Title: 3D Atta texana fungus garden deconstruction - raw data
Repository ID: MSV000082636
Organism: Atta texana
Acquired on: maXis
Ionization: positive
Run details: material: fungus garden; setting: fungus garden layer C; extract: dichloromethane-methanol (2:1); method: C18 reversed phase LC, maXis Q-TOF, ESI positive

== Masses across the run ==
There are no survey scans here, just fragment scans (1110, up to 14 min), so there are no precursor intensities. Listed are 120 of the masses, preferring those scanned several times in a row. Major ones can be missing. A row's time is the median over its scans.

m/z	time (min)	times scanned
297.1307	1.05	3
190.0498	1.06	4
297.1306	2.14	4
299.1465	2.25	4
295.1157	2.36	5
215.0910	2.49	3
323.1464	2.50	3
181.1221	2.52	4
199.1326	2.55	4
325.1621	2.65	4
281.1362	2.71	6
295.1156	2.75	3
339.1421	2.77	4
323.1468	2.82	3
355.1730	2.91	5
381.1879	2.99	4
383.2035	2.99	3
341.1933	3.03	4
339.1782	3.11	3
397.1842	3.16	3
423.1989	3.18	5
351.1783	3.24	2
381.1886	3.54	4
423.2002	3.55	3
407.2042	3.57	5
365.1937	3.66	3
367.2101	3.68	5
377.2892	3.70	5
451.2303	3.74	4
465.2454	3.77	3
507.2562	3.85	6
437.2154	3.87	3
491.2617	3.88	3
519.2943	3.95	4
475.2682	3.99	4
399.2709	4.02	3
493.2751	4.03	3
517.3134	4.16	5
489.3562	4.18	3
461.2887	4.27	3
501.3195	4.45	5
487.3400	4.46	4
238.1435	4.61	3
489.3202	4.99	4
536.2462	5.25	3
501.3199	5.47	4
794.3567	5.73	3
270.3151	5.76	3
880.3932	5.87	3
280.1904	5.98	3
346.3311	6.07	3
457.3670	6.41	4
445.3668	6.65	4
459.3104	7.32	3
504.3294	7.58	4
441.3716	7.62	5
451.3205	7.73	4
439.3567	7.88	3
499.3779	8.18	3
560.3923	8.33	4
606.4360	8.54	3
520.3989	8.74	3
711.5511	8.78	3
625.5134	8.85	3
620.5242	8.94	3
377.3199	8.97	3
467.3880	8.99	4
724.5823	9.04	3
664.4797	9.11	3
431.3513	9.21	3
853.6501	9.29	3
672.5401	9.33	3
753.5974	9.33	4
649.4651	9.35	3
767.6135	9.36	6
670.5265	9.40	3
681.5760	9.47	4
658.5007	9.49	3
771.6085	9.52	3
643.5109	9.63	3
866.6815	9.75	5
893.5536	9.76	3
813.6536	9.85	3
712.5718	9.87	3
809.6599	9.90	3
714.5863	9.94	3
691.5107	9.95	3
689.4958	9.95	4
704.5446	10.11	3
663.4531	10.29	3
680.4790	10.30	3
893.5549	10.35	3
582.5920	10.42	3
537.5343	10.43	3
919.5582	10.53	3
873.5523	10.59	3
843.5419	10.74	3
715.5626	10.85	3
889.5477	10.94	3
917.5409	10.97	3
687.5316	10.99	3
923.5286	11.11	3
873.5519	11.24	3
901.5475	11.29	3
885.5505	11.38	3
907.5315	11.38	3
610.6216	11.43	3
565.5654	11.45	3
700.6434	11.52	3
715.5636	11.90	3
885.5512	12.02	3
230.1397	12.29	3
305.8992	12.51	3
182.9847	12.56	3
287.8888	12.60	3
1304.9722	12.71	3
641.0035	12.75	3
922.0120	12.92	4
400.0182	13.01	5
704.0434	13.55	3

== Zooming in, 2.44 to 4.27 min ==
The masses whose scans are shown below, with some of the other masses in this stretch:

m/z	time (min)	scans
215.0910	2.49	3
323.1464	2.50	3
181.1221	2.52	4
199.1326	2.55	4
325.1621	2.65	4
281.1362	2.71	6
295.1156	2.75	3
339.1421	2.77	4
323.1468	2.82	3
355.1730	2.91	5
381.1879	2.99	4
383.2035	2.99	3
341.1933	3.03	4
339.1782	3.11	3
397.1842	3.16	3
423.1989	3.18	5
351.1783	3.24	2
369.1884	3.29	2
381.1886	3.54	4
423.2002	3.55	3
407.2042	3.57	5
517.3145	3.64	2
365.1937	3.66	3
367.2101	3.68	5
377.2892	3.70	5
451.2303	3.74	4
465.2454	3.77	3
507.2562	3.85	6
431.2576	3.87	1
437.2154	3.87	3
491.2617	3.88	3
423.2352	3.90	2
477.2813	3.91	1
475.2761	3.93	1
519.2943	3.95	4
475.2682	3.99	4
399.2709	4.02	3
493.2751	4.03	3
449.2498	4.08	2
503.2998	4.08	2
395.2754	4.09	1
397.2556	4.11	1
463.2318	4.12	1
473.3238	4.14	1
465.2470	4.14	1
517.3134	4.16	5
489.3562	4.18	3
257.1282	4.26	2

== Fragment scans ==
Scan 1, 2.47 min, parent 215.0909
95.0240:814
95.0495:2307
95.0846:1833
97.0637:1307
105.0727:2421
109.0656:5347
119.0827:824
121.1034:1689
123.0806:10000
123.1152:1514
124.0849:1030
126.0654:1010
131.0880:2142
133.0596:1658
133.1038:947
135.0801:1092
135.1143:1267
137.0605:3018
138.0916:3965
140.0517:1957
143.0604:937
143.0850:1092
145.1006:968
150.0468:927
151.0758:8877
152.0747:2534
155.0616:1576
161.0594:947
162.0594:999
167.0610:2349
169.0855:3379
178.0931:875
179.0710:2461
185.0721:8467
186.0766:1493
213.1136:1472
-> The ion is C10H15O5+. Another ion of the same compound would help confirm this. Confidence 0.97.

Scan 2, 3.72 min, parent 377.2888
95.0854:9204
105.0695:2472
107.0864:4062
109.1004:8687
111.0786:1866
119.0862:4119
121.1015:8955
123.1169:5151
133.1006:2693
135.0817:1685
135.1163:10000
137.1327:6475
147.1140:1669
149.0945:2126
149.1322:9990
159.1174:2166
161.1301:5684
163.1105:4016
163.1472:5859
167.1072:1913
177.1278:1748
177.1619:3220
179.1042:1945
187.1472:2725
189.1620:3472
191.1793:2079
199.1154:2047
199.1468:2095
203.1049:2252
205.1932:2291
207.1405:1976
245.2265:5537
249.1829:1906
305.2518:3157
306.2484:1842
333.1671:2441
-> Assigned product ions: 149.1322 C11H17+, 137.1327 C10H17+, 135.1163 C10H15+, 121.1015 C9H13+, 109.1004 C8H13+, 95.0854 C7H11+. Formula only (level 4): ion C20H41O6+; adduct uncertain.

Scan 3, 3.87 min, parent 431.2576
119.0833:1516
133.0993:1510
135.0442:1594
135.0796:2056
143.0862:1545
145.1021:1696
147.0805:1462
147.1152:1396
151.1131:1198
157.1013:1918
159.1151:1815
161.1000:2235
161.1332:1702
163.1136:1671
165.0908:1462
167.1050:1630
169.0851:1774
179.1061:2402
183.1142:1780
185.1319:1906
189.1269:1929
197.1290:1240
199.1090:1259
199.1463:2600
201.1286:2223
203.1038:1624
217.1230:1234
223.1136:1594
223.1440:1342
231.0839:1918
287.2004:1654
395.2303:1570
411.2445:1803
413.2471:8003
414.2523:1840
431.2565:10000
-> Losses from the precursor: H2O to 413.2471. Fragment formulas: 413.2471 C29H33O2+, 179.1061 C11H15O2+. Best ion formula, uncertain: C29H35O3+.

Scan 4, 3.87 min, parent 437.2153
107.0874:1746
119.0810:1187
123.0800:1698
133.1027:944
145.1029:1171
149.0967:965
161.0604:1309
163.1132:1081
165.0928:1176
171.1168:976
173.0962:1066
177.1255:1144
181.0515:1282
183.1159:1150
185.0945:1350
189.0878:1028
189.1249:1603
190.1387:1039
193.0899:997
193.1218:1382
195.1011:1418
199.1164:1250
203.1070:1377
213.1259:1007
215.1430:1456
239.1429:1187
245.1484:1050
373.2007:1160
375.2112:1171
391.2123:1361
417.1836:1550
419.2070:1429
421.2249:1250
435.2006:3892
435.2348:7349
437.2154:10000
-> Losses from the precursor: CH2O2 + H2O to 373.2007. Fragments with one fitting formula: 171.1168 C13H15+, 149.0967 C10H13O+, 119.0810 C4H11N2O2+.

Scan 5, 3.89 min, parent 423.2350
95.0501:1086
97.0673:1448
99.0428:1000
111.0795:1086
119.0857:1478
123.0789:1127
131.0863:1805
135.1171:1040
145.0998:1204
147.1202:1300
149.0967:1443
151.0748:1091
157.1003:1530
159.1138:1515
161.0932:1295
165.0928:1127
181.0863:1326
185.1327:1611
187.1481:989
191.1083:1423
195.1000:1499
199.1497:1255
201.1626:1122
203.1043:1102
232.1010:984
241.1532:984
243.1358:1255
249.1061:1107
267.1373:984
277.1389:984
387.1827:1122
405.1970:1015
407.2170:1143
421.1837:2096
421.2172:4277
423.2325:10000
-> Peaks explained: 195.1000 C9H16NaO3+, 185.1327 C14H17+, 157.1003 C12H13+, 131.0863 C10H11+. Best ion formula, uncertain: C21H36NaO7+.

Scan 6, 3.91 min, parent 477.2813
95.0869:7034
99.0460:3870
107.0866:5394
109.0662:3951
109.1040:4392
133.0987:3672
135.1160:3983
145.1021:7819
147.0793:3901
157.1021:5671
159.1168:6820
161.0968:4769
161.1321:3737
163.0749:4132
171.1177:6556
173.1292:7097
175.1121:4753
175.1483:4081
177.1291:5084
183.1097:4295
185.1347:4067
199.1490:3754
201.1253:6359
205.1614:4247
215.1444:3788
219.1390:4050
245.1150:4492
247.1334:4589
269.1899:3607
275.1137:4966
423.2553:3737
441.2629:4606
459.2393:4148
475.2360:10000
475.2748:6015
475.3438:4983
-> Assigned product ions: 275.1137 C12H19O7+, 201.1253 C12H18NaO+, 171.1177 C13H15+, 159.1168 C12H15+. Best ion formula, uncertain: C25H42NaO7+.

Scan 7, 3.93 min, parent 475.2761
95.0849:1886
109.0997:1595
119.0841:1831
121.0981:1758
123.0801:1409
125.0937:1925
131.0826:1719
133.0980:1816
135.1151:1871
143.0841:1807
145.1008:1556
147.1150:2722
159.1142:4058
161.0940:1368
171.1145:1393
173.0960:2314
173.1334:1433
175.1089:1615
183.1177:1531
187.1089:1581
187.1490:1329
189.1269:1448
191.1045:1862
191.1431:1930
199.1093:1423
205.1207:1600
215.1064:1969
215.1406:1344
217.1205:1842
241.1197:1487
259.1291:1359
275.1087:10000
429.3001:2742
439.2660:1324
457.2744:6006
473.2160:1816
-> Fragments with one fitting formula: 145.1008 C11H13+, 95.0849 C7H11+.

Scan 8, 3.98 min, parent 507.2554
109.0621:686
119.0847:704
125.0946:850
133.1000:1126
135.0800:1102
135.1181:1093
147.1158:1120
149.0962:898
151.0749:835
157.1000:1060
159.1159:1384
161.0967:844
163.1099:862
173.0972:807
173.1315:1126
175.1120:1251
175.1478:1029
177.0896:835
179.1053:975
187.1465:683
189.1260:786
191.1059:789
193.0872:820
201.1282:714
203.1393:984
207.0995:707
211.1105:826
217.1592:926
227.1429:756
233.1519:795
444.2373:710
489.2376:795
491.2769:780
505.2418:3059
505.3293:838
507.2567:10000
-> Best ion formula, uncertain: C27H39O9+. A better scan would help confirm this.

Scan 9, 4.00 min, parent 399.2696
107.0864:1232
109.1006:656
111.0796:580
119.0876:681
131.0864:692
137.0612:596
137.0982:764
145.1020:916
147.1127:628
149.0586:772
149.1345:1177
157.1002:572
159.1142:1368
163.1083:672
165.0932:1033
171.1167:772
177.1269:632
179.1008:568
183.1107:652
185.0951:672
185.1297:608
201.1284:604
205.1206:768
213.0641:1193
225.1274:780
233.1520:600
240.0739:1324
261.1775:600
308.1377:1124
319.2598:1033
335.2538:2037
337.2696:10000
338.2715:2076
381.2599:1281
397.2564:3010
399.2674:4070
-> Losses from the precursor: H2O to 381.2599, CH2O2 + H2O to 335.2538. Best ion formula, uncertain: C20H40NaO6+. A better scan would help confirm this. Confidence 0.79.

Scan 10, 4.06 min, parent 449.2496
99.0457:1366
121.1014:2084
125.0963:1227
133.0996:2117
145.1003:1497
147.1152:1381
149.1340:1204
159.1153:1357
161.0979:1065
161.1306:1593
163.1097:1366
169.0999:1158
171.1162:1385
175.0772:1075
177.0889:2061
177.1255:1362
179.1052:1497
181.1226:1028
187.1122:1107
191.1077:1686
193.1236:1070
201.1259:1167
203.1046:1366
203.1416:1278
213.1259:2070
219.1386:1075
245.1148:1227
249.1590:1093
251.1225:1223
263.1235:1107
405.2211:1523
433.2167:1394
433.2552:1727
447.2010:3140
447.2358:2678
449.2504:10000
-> Fragment formulas: 213.1259 C13H18NaO+, 121.1014 C9H13+. Best ion formula, uncertain: C23H38NaO7+.

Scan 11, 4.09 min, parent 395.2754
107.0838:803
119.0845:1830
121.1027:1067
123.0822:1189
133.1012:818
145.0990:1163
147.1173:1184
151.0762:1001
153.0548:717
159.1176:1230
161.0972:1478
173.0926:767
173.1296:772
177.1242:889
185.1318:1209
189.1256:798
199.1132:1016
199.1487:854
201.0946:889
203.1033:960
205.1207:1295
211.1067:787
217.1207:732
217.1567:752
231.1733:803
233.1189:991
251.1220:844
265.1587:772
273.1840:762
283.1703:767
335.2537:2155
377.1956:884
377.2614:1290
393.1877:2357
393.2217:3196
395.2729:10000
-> Losses from the precursor: C2H4O2 to 335.2537. Fragments with one fitting formula: 153.0548 C8H9O3+, 147.1173 C11H15+, 133.1012 C10H13+.

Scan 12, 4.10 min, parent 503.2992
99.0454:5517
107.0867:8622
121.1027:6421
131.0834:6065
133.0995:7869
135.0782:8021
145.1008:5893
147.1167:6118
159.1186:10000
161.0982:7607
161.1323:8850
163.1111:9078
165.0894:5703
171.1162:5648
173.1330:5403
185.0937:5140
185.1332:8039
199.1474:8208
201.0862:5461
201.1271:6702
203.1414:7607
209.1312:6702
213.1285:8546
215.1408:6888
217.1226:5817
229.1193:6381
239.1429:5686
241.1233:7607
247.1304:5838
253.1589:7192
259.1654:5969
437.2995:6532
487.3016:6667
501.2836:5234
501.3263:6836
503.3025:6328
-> Fragment formulas: 199.1474 C15H19+, 163.1111 C11H15O+, 161.1323 C12H17+. Best ion formula, uncertain: C29H43O7+.

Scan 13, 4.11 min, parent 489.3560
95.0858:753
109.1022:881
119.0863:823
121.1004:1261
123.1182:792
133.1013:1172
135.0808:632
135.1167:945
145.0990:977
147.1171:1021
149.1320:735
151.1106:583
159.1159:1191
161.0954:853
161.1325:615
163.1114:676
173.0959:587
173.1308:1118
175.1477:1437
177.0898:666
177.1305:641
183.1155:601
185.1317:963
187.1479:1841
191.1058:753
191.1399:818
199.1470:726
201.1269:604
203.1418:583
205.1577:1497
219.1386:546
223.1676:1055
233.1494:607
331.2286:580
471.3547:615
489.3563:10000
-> Fragments: 205.1577 C14H21O+, 187.1479 C14H19+, 175.1477 C13H19+, 159.1159 C12H15+, 133.1013 C10H13+, 121.1004 C9H13+. Likely formula C30H48O5 ([M+H]+, ion C30H49O5+). Confidence 0.71.
Candidates for C30H48O5 [M+H]+, with the chance of each:
- euscaphic acid, CC1CCC2(C(=O)O)CCC3(C)C(=CCC4C5(C)CC(O)C(O)C(C)(C)C5CCC43C)C2C1(C)O (35%)
- not listed (65%)

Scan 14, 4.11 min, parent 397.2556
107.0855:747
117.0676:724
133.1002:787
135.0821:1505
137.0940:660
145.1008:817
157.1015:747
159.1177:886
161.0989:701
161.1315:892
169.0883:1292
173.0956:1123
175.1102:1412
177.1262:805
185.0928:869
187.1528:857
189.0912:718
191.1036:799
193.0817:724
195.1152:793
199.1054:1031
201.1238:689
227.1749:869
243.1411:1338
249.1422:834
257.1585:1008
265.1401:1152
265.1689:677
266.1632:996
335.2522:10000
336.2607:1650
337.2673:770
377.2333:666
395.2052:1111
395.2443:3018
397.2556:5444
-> Fragments with one fitting formula: 161.1315 C12H17+, 157.1015 C12H13+, 145.1008 C11H13+, 107.0855 C8H11+.

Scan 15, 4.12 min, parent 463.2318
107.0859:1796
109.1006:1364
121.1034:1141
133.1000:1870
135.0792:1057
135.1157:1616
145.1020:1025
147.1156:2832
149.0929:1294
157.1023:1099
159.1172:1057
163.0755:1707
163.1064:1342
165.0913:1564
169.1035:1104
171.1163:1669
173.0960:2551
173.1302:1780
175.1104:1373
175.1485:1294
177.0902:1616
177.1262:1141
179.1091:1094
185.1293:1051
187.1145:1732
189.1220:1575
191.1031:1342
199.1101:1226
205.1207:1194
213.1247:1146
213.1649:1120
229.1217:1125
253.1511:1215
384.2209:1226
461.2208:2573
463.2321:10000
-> Best ion formula, uncertain: C25H35O8+.

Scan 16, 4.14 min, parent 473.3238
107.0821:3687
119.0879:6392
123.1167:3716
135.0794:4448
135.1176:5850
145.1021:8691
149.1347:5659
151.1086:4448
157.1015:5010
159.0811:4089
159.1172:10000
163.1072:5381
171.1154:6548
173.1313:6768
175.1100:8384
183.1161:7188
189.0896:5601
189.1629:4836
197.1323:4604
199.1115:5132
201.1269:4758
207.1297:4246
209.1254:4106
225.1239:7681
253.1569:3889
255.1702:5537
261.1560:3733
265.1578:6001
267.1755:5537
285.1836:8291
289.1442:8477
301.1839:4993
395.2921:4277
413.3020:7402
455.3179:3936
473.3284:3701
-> Losses from the precursor: C2H4O2 to 413.3020. Best ion formula, uncertain: C29H45O5+. A better scan would help confirm this.

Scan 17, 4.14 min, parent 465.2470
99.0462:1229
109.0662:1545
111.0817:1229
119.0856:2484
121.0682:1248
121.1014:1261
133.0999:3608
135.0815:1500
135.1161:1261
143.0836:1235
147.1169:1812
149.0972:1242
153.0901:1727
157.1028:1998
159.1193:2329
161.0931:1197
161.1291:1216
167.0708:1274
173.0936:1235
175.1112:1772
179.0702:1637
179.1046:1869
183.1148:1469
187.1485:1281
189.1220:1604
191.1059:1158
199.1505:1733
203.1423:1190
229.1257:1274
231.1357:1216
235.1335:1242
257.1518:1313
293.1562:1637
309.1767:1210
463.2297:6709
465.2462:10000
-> Assigned product ions: 175.1112 C12H15O+, 153.0901 C9H13O2+, 147.1169 C11H15+, 119.0856 C9H11+. Best ion formula, uncertain: C25H37O8+.

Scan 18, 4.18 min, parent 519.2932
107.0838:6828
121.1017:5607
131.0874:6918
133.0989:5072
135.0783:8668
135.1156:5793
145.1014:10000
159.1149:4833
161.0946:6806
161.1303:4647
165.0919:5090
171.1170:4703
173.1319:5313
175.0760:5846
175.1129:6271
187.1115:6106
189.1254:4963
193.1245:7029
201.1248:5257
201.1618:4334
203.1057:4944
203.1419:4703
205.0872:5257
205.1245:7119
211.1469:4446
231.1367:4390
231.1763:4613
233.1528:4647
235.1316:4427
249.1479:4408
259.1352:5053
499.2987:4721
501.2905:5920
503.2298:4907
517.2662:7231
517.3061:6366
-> Fragments: 187.1115 C13H15O+, 145.1014 C11H13+. Best ion formula, uncertain: C29H43O8+.

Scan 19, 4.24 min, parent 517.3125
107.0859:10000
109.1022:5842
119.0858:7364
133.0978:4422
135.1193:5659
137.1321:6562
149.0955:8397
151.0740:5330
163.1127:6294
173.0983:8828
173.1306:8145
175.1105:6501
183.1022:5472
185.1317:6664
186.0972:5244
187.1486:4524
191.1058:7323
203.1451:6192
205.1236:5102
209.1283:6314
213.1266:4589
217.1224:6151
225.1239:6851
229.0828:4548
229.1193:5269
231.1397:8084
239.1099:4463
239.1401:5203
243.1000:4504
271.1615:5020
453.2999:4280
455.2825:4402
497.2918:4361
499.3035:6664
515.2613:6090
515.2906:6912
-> Losses from the precursor: H2O to 499.3035. Fragment formulas: 149.0955 C10H13O+, 107.0859 C8H11+. Best ion formula, uncertain: C28H46NaO7+.

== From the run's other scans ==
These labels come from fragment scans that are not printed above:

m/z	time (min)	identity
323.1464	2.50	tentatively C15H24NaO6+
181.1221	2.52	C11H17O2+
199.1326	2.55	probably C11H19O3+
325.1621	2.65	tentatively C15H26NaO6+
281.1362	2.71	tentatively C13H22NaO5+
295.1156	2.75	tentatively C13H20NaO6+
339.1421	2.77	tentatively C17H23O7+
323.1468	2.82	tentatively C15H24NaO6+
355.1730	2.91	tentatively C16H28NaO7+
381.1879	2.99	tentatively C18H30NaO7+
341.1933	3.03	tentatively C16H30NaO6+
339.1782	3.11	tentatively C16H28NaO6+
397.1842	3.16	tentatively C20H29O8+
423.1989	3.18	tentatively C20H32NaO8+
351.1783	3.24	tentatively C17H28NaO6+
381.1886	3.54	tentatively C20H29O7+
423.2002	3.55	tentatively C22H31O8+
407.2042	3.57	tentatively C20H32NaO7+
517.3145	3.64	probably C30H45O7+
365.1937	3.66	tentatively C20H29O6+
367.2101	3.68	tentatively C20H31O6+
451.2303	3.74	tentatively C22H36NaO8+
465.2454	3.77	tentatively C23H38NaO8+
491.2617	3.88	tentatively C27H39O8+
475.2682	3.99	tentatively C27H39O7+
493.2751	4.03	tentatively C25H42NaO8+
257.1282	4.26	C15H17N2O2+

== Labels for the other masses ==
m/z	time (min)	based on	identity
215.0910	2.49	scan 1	probably C10H15O5+
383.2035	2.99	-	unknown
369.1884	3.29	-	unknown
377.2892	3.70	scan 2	C20H41O6+
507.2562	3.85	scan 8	tentatively C27H39O9+
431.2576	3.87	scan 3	tentatively C29H35O3+
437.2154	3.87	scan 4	unknown
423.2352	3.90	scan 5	tentatively C21H36NaO7+
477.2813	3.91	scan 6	tentatively C25H42NaO7+
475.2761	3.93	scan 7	unknown
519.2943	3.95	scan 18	tentatively C29H43O8+
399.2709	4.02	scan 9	tentatively C20H40NaO6+
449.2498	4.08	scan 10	tentatively C23H38NaO7+
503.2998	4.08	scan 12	tentatively C29H43O7+
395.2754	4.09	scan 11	unknown
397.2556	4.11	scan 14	unknown
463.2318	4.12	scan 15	tentatively C25H35O8+
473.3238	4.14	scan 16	tentatively C29H45O5+
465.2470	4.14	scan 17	tentatively C25H37O8+
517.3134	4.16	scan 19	tentatively C28H46NaO7+
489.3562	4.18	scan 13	probably C30H48O5 [M+H]+